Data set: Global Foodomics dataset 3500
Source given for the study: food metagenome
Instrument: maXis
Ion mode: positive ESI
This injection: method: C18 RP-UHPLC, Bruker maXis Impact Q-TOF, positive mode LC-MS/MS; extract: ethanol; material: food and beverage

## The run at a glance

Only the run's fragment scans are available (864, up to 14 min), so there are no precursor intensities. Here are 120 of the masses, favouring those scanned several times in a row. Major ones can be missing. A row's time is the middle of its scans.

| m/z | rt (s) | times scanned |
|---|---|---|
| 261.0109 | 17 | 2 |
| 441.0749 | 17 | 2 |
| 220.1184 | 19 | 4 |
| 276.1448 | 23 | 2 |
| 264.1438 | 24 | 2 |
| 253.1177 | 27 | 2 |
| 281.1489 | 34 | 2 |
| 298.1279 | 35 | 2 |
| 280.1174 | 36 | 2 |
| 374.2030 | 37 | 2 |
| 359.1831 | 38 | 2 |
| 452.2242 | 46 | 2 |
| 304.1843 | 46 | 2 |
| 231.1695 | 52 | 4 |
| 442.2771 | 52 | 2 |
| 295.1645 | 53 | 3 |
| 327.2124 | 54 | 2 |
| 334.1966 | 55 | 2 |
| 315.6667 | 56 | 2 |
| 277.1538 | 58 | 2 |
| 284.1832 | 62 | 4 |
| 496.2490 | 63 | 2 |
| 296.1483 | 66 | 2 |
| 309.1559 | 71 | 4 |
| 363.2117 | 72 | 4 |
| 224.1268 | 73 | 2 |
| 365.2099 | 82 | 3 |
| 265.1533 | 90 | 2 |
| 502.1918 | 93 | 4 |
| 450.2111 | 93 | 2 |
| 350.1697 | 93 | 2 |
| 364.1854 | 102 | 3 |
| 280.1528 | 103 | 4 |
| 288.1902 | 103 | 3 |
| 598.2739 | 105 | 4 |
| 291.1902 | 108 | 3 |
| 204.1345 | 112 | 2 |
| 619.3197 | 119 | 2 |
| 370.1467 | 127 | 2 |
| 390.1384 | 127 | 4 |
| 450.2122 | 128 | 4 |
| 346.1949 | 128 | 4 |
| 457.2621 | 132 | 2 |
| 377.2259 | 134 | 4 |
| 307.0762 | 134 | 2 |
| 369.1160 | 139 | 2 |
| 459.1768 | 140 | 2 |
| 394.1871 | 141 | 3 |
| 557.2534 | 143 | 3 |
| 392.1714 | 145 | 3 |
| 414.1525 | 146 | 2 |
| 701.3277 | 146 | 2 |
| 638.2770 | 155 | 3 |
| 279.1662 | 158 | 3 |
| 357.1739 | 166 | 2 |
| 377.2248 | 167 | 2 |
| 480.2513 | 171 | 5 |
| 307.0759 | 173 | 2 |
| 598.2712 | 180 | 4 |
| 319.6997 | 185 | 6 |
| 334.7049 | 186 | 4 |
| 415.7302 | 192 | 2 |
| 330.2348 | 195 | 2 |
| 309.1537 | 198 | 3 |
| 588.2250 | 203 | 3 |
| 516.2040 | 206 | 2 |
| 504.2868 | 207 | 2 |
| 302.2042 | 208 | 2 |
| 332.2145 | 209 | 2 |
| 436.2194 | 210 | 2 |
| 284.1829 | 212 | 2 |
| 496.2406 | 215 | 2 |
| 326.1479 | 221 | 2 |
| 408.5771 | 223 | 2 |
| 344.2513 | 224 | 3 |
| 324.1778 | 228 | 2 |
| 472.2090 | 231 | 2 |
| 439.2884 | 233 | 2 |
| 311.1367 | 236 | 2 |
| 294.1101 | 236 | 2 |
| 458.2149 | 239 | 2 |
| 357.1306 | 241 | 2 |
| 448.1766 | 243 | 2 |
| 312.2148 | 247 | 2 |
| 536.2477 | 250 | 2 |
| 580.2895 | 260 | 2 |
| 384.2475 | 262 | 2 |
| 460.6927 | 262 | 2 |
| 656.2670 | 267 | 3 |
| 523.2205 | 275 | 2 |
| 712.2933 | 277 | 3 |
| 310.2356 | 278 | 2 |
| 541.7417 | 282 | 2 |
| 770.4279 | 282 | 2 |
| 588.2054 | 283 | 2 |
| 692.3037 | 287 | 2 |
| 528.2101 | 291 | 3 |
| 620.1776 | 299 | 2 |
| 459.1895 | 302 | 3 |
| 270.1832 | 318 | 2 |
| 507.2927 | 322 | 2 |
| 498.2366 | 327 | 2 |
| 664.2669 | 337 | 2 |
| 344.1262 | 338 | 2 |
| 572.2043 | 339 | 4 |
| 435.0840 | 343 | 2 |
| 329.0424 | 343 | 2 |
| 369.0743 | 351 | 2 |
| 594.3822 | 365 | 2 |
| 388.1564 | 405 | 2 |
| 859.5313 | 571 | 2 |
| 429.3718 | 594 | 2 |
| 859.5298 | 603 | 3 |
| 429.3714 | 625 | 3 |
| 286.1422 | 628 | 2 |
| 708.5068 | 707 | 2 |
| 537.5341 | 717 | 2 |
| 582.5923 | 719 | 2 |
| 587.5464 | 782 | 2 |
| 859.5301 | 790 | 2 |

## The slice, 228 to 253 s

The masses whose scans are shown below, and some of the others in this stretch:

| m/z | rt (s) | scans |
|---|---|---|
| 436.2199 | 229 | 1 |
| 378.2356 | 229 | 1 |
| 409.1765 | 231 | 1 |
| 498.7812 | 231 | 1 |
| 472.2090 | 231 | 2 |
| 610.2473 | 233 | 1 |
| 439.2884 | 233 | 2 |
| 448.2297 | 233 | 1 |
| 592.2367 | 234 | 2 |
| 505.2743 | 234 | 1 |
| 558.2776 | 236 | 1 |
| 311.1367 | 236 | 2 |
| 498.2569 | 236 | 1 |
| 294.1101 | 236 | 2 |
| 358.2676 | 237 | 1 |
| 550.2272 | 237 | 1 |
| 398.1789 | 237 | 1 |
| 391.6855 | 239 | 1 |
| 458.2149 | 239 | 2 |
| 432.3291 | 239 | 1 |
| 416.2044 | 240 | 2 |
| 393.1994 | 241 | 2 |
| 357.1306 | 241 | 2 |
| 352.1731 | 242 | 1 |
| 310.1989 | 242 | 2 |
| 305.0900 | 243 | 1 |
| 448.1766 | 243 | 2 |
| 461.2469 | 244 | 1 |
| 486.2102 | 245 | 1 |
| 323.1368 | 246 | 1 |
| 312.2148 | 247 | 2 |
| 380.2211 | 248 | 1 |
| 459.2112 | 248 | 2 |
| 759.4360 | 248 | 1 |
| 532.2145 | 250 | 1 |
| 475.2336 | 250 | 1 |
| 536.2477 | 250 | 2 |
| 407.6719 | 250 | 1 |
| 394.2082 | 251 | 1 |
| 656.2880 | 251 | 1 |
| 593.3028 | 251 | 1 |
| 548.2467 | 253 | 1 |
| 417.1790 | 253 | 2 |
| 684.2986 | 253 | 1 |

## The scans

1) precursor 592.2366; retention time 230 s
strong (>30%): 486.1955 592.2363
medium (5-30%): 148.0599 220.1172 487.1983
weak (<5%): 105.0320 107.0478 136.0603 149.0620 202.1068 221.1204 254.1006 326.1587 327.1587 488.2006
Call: Formula candidates: C29H38NO12+ 0.41; C30H42NO7S2+ 0.20.

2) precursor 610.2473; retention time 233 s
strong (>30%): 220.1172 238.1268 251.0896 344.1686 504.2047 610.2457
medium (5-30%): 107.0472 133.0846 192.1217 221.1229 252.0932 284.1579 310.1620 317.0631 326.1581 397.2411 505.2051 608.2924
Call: Formula candidates: C29H40NO13+ 0.31.

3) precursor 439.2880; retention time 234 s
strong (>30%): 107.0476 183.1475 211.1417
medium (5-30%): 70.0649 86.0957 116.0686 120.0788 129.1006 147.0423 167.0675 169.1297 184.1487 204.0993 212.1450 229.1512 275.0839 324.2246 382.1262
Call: C22H39N4O5+; most likely C22H38N4O5 as [M+H]+. No structure assigned. Estimated probability 0.88. Class: Polypeptides. A better scan would help confirm this.
Possible structures for C22H38N4O5 [M+H]+ (probability): CCC(C)C(N)C(=O)N1CCCC1C(=O)NC(CC(C)C)C(=O)N1CCCC1C(=O)O (in silico): 0.06; CC(C)CC(N)C(=O)N1CCCC1C(=O)NC(CC(C)C)C(=O)N1CCCC1C(=O)O (in silico): 0.05; CCC(C)C(NC(=O)C1CCCN1C(=O)C(N)CC(C)C)C(=O)N1CCCC1C(=O)O (in silico): 0.03; not listed: 0.86
Peaks: 70.0649 = C4H8N+; 86.0957 = C5H12N+; 107.0476 = C7H7O+; 120.0788 = C8H10N+; 129.1006 = C6H13N2O+; 147.0423 = C9H7O2+; 183.1475 = C10H19N2O+; 211.1417 = C11H19N2O2+; 229.1512 = C11H21N2O3+; 324.2246 = C17H30N3O3+

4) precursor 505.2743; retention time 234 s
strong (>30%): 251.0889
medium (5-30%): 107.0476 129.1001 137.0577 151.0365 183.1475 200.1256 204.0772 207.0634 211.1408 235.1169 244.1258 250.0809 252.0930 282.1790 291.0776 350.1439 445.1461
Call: Best ion formula, uncertain: C24H37N6O6+. This spectrum alone may not be enough to confirm it. Estimated probability 0.58.
Peaks: 107.0476 = C7H7O+; 183.1475 = C10H19N2O+; 200.1256 = C10H18NO3+; 250.0809 = C11H12N3O4+; 282.1790 = C14H24N3O3+; 350.1439 = C15H20N5O5+

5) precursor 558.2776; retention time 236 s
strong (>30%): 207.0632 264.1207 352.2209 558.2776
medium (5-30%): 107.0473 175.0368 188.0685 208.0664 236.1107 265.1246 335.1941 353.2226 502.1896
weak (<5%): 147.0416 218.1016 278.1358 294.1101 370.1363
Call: [M+H]+ of C29H39N3O8; best candidate, uncertain: N(1),N(8)-bis(sinapoyl)-spermidine, COc1cc(C=CC(=O)NCCCCNCCCNC(=O)C=Cc2cc(OC)c(O)c(OC)c2)cc(OC)c1O. Estimated probability 0.51.
Possible structures for C29H39N3O8 [M+H]+ (probability): N(1),N(8)-bis(sinapoyl)-spermidine, COc1cc(C=CC(=O)NCCCCNCCCNC(=O)C=Cc2cc(OC)c(O)c(OC)c2)cc(OC)c1O: 0.51; COc1cc(C=CC(=O)NCCCCN(CCCN)C(=O)C=Cc2cc(OC)c(O)c(OC)c2)cc(OC)c1O: 0.11; COc1cc(C=CC(=O)NCCCN(CCCCN)C(=O)C=Cc2cc(OC)c(O)c(OC)c2)cc(OC)c1O: 0.09; not listed: 0.29
Peaks: 175.0368 = C10H7O3+; 188.0685 = C11H10NO2+; 207.0632 = C11H11O4+; 218.1016 = C9H16NO5+; 236.1107 = C9H18NO6+; 264.1207 = C14H18NO4+; 278.1358 = C15H20NO4+; 294.1101 = C18H16NO3+; 335.1941 = C18H27N2O4+; 352.2209 = C18H30N3O4+; 370.1363 = C19H20N3O5+; 558.2776 = C29H40N3O8+ (precursor)

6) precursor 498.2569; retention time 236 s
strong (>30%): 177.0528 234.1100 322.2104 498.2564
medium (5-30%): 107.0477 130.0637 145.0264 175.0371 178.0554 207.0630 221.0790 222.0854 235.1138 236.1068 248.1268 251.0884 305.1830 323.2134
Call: Tentative: Di-feruloyl-spermidine (C27H35N3O6, [M+H]+), COc1cc(C=CC(=O)NCCCCNCCCNC(=O)C=Cc2ccc(O)c(OC)c2)ccc1O, or a close isomer. (Benzenoids > Phenols).
Peaks: 177.0528 = C10H9O3+; 234.1100 = C13H16NO3+; 305.1830 = C17H25N2O3+; 322.2104 = C17H28N3O3+; 498.2564 = C27H36N3O6+ (precursor)

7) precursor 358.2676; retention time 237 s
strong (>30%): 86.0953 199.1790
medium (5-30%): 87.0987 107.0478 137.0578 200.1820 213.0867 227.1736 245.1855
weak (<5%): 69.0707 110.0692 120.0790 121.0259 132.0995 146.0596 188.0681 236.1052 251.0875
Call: C18H36N3O4+; most likely C18H35N3O4 as [M+H]+. No structure assigned. Estimated probability 0.95.
Possible structures for C18H35N3O4 [M+H]+ (probability): Leu-leu-leu, CC(C)CC(N)C(=O)NC(CC(C)C)C(=O)NC(CC(C)C)C(=O)O: 0.15; Ile-Ile-Ile, CCC(C)C(N)C(=O)NC(C(=O)NC(C(=O)O)C(C)CC)C(C)CC: 0.04; not listed: 0.81
Peaks: 86.0953 = C5H12N+; 107.0478 = C7H7O+; 137.0578 = C8H9O2+; 199.1790 = C11H23N2O+; 227.1736 = C12H23N2O2+; 245.1855 = C12H25N2O3+

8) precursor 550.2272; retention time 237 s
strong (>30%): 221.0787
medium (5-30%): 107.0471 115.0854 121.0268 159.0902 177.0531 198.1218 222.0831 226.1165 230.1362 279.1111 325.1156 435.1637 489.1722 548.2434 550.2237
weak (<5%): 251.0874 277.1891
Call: By mass alone: 159.0902 C10H11N2+, 115.0854 C5H11N2O+.

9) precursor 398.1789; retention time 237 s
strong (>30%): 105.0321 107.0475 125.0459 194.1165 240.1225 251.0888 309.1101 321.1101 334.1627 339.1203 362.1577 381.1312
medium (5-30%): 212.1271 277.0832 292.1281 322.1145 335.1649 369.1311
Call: Neutral losses: 2 H2O to 362.1577, CH2O2 + H2O to 334.1627.

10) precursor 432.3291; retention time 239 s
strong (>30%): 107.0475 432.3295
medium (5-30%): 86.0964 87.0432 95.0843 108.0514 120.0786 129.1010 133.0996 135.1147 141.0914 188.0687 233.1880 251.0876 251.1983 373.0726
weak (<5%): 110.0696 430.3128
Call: Formula candidates: C23H46NO6+ 0.43. By mass alone: 87.0432 C4H7O2+, 86.0964 C5H12N+. Commonly read as 86.0964 (leucine or isoleucine immonium), though other structures fit.

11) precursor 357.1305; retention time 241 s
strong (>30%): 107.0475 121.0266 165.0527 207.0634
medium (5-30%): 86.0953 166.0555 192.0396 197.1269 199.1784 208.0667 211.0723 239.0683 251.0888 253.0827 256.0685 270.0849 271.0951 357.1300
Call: Formula candidates: C12H25N2O8S+ 0.15. Neutral losses: C6H10O4 to 211.0723. By mass alone: 86.0953 C5H12N+. Commonly read as 86.0953 (leucine or isoleucine immonium), though other structures fit.

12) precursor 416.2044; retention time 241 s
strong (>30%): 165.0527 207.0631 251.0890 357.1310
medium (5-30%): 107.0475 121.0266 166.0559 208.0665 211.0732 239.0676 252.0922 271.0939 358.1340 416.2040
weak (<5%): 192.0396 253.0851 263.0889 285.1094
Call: Best ion formula, uncertain: C23H30NO6+. Estimated probability 0.55.
Peaks: 107.0475 = C7H7O+; 121.0266 = C7H5O2+; 165.0527 = C9H9O3+; 207.0631 = C11H11O4+; 211.0732 = C14H11O2+; 239.0676 = C15H11O3+; 251.0890 = C13H15O5+; 253.0851 = C16H13O3+; 271.0939 = C16H15O4+; 357.1310 = C20H21O6+; 416.2040 = C23H30NO6+ (precursor)

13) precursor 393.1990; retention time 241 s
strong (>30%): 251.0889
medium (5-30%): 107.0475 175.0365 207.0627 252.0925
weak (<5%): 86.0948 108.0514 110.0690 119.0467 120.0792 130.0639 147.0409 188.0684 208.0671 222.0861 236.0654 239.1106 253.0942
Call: No annotation.

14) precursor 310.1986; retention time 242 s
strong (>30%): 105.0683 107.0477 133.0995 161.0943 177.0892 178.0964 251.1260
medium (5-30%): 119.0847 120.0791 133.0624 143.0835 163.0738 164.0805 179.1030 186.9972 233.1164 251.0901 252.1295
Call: Ion formula C17H28NO4+; adduct and structure open. Estimated probability 0.95.
Peaks: 105.0683 = C8H9+; 107.0477 = C7H7O+; 119.0847 = C9H11+; 120.0791 = C8H10N+; 133.0995 = C10H13+; 143.0835 = C11H11+; 161.0943 = C11H13O+; 163.0738 = C10H11O2+; 177.0892 = C11H13O2+; 233.1164 = C14H17O3+; 251.1260 = C14H19O4+

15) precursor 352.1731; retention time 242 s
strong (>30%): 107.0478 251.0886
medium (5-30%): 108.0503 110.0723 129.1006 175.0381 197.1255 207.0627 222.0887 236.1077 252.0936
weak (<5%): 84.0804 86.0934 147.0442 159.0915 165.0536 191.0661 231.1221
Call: Best ion formula, uncertain: C18H26NO6+. Estimated probability 0.61.
Peaks: 84.0804 = C5H10N+; 107.0478 = C7H7O+; 165.0536 = C9H9O3+; 175.0381 = C10H7O3+; 207.0627 = C11H11O4+; 222.0887 = C15H12NO+; 251.0886 = C13H15O5+

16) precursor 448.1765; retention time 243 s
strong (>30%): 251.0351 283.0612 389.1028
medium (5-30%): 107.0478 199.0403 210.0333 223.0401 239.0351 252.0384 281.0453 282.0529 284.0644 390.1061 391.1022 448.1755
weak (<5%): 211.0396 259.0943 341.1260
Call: Best ion formula, uncertain: C23H30NO6S+. Estimated probability 0.66.
Possible structures for C23H30NO6S [M]+ (probability): COc1cc(C=C(SCc2ccc(O)cc2)C(=O)OCC[N+](C)(C)C)cc(OC)c1O (in silico): 0.15; not listed: 0.85
Peaks: 107.0478 = C7H7O+; 199.0403 = C9H11O3S+; 223.0401 = C11H11O3S+; 239.0351 = C11H11O4S+; 251.0351 = C12H11O4S+; 259.0943 = C15H15O4+; 281.0453 = C13H13O5S+; 283.0612 = C13H15O5S+; 389.1028 = C20H21O6S+; 448.1755 = C23H30NO6S+ (precursor)

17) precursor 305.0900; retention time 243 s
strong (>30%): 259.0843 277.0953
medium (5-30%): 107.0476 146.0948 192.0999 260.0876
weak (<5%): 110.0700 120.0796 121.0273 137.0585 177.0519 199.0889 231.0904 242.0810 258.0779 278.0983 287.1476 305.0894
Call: C18H13N2O3+; most likely C18H12N2O3 as [M+H]+. No structure assigned. Estimated probability 0.96.
Possible structures for C18H12N2O3 [M+H]+ (probability): O=C(O)c1cc2c([nH]c3ccccc32)c(-c2ccc(O)cc2)n1: 0.47; O=C(O)c1cc2c([nH]c3ccccc32)c(-c2cccc(O)c2)n1: 0.13; 6-phenoxy-9H-pyrido[3,4-b]indole-3-carboxylic acid, O=C(O)c1cc2c(cn1)[nH]c1ccc(Oc3ccccc3)cc12: 0.05; not listed: 0.35
Peaks: 107.0476 = C7H7O+; 259.0843 = C17H11N2O+; 277.0953 = C17H13N2O2+; 305.0894 = C18H13N2O3+ (precursor)

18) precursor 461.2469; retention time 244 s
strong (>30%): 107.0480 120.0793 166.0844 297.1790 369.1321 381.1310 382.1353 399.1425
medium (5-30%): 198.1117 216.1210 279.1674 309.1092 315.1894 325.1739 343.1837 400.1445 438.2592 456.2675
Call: Neutral losses: C6H10O4 to 315.1894.

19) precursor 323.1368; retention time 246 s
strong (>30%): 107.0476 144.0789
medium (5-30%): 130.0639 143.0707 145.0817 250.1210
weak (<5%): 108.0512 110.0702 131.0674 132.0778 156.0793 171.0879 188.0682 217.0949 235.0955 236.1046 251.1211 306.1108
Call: C19H19N2O3+; most likely C19H18N2O3 as [M+H]+. No structure assigned. Estimated probability 0.83.
Possible structures for C19H18N2O3 [M+H]+ (probability): O=C(O)C1Cc2c([nH]c3ccccc23)CN1Cc1ccc(O)cc1: 0.18; O=C(OCc1ccc(O)cc1)C1NCCc2c1[nH]c1ccccc21: 0.06; not listed: 0.76
Peaks: 107.0476 = C7H7O+; 130.0639 = C9H8N+; 144.0789 = C10H10N+; 217.0949 = C12H13N2O2+; 250.1210 = C17H16NO+

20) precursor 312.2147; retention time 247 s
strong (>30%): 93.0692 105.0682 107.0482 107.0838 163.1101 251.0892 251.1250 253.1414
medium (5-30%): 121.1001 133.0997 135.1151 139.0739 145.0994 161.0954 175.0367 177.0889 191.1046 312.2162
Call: Ion formula C17H30NO4+; adduct and structure open. Estimated probability 0.96.
Peaks: 93.0692 = C7H9+; 105.0682 = C8H9+; 107.0482 = C7H7O+; 107.0838 = C8H11+; 121.1001 = C9H13+; 133.0997 = C10H13+; 135.1151 = C10H15+; 139.0739 = C8H11O2+; 145.0994 = C11H13+; 161.0954 = C11H13O+; 163.1101 = C11H15O+; 253.1414 = C14H21O4+; 312.2162 = C17H30NO4+ (precursor)

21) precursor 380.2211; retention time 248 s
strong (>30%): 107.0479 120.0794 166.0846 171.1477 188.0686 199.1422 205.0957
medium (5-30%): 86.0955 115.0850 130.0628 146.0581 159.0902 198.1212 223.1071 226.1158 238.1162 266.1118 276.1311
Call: By mass alone: 159.0902 C10H11N2+, 115.0850 C5H11N2O+, 86.0955 C5H12N+.

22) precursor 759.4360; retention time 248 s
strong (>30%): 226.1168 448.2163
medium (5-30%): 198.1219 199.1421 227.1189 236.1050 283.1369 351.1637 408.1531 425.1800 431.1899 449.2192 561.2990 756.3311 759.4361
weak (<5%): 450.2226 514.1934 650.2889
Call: C37H59N8O9+; most likely C37H58N8O9 as [M+H]+. No structure assigned. Estimated probability 0.90.
Peaks: 198.1219 = C9H16N3O2+; 199.1421 = C10H19N2O2+; 226.1168 = C10H16N3O3+; 236.1050 = C16H14NO+; 431.1899 = C21H27N4O6+; 514.1934 = C24H28N5O8+; 759.4361 = C37H59N8O9+ (precursor)

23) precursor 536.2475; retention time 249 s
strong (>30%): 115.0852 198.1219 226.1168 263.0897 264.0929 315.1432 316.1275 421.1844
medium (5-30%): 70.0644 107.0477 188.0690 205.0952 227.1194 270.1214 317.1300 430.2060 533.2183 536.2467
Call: C28H34N5O6+; most likely C28H33N5O6 as [M+H]+. No structure assigned. Estimated probability 0.98. Class: Carboxylic acids and derivatives.
Possible structures for C28H33N5O6 [M+H]+ (probability): NC(=O)CCC(NC(=O)C1CCCN1)C(=O)NC(Cc1c[nH]c2ccccc12)C(=O)OCc1ccc(O)cc1 (in silico): 0.12; not listed: 0.88
Peaks: 70.0644 = C4H8N+; 107.0477 = C7H7O+; 115.0852 = C5H11N2O+; 188.0690 = C11H10NO2+; 198.1219 = C9H16N3O2+; 205.0952 = C11H13N2O2+; 226.1168 = C10H16N3O3+; 264.0929 = C7H14N5O6+; 270.1214 = C15H16N3O2+; 315.1432 = C16H19N4O3+; 316.1275 = C16H18N3O4+; 421.1844 = C23H25N4O4+; 536.2467 = C28H34N5O6+ (precursor)

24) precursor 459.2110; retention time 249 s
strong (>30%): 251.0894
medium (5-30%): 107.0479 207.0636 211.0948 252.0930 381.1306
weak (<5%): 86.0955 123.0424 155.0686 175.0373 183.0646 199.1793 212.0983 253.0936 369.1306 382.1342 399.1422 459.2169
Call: Formula candidates: C24H31N2O7+ 0.21.

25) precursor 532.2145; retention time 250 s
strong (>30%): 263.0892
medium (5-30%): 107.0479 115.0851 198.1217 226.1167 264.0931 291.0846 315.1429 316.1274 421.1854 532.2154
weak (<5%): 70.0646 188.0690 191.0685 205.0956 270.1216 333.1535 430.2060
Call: Best ion formula, uncertain: C27H34NO10+. A better scan would help confirm this. Estimated probability 0.68.
Peaks: 107.0479 = C7H7O+; 263.0892 = C14H15O5+; 291.0846 = C15H15O6+; 315.1429 = C15H23O7+; 532.2154 = C27H34NO10+ (precursor)

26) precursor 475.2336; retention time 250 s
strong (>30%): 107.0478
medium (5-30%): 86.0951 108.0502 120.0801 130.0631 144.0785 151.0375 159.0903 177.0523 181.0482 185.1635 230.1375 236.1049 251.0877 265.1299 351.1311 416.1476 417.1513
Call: By mass alone: 159.0903 C10H11N2+, 120.0801 C8H10N+, 86.0951 C5H12N+.

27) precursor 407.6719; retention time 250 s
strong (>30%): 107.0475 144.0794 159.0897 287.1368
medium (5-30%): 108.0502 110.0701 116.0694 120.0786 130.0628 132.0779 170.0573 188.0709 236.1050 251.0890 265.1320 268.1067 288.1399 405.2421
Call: By mass alone: 144.0794 C10H10N+, 116.0694 C5H10NO2+.

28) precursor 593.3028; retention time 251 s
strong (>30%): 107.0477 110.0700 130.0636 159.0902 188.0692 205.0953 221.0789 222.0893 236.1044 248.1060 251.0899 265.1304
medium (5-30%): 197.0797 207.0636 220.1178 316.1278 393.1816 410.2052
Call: By mass alone: 159.0902 C10H11N2+. Commonly read as 159.0902 (tryptophan immonium), though other structures fit.

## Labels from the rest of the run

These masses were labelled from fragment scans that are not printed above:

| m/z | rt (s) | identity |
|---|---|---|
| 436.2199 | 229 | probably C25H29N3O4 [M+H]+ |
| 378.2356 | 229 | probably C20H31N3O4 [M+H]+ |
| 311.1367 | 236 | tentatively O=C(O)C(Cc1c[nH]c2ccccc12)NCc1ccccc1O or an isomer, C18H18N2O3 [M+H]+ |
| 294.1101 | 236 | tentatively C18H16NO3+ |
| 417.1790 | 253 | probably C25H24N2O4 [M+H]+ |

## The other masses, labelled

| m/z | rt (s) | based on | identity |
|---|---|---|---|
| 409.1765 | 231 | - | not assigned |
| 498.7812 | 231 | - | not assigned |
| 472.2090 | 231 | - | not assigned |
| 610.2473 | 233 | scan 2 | not assigned |
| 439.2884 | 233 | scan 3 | probably C22H38N4O5 [M+H]+ |
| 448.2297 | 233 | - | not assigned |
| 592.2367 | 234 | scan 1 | not assigned |
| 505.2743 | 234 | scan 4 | tentatively C24H37N6O6+ |
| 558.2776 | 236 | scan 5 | tentatively N(1),N(8)-bis(sinapoyl)-spermidine, C29H39N3O8 [M+H]+ |
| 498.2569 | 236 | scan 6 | tentatively Di-feruloyl-spermidine or an isomer, C27H35N3O6 [M+H]+ |
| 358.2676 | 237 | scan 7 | probably C18H35N3O4 [M+H]+ |
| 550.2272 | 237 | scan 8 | not assigned |
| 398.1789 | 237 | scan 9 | not assigned |
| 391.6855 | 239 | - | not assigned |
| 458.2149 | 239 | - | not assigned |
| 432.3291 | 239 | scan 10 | not assigned |
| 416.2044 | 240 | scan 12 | tentatively C23H30NO6+ |
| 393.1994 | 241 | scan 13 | not assigned |
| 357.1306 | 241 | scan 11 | not assigned |
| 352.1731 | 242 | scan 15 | tentatively C18H26NO6+ |
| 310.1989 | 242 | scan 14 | C17H28NO4+ |
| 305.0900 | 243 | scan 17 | probably C18H12N2O3 [M+H]+ |
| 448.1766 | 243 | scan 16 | tentatively C23H30NO6S+ |
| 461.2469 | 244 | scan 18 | not assigned |
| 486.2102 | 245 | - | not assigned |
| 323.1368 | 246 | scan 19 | probably C19H18N2O3 [M+H]+ |
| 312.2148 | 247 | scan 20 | C17H30NO4+ |
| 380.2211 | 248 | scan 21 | not assigned |
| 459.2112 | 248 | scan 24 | not assigned |
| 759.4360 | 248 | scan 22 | probably C37H58N8O9 [M+H]+ |
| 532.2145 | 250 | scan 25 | tentatively C27H34NO10+ |
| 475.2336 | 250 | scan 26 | not assigned |
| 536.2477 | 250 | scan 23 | probably C28H33N5O6 [M+H]+ |
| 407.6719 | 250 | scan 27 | not assigned |
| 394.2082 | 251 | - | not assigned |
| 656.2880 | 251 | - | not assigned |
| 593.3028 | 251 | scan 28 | not assigned |
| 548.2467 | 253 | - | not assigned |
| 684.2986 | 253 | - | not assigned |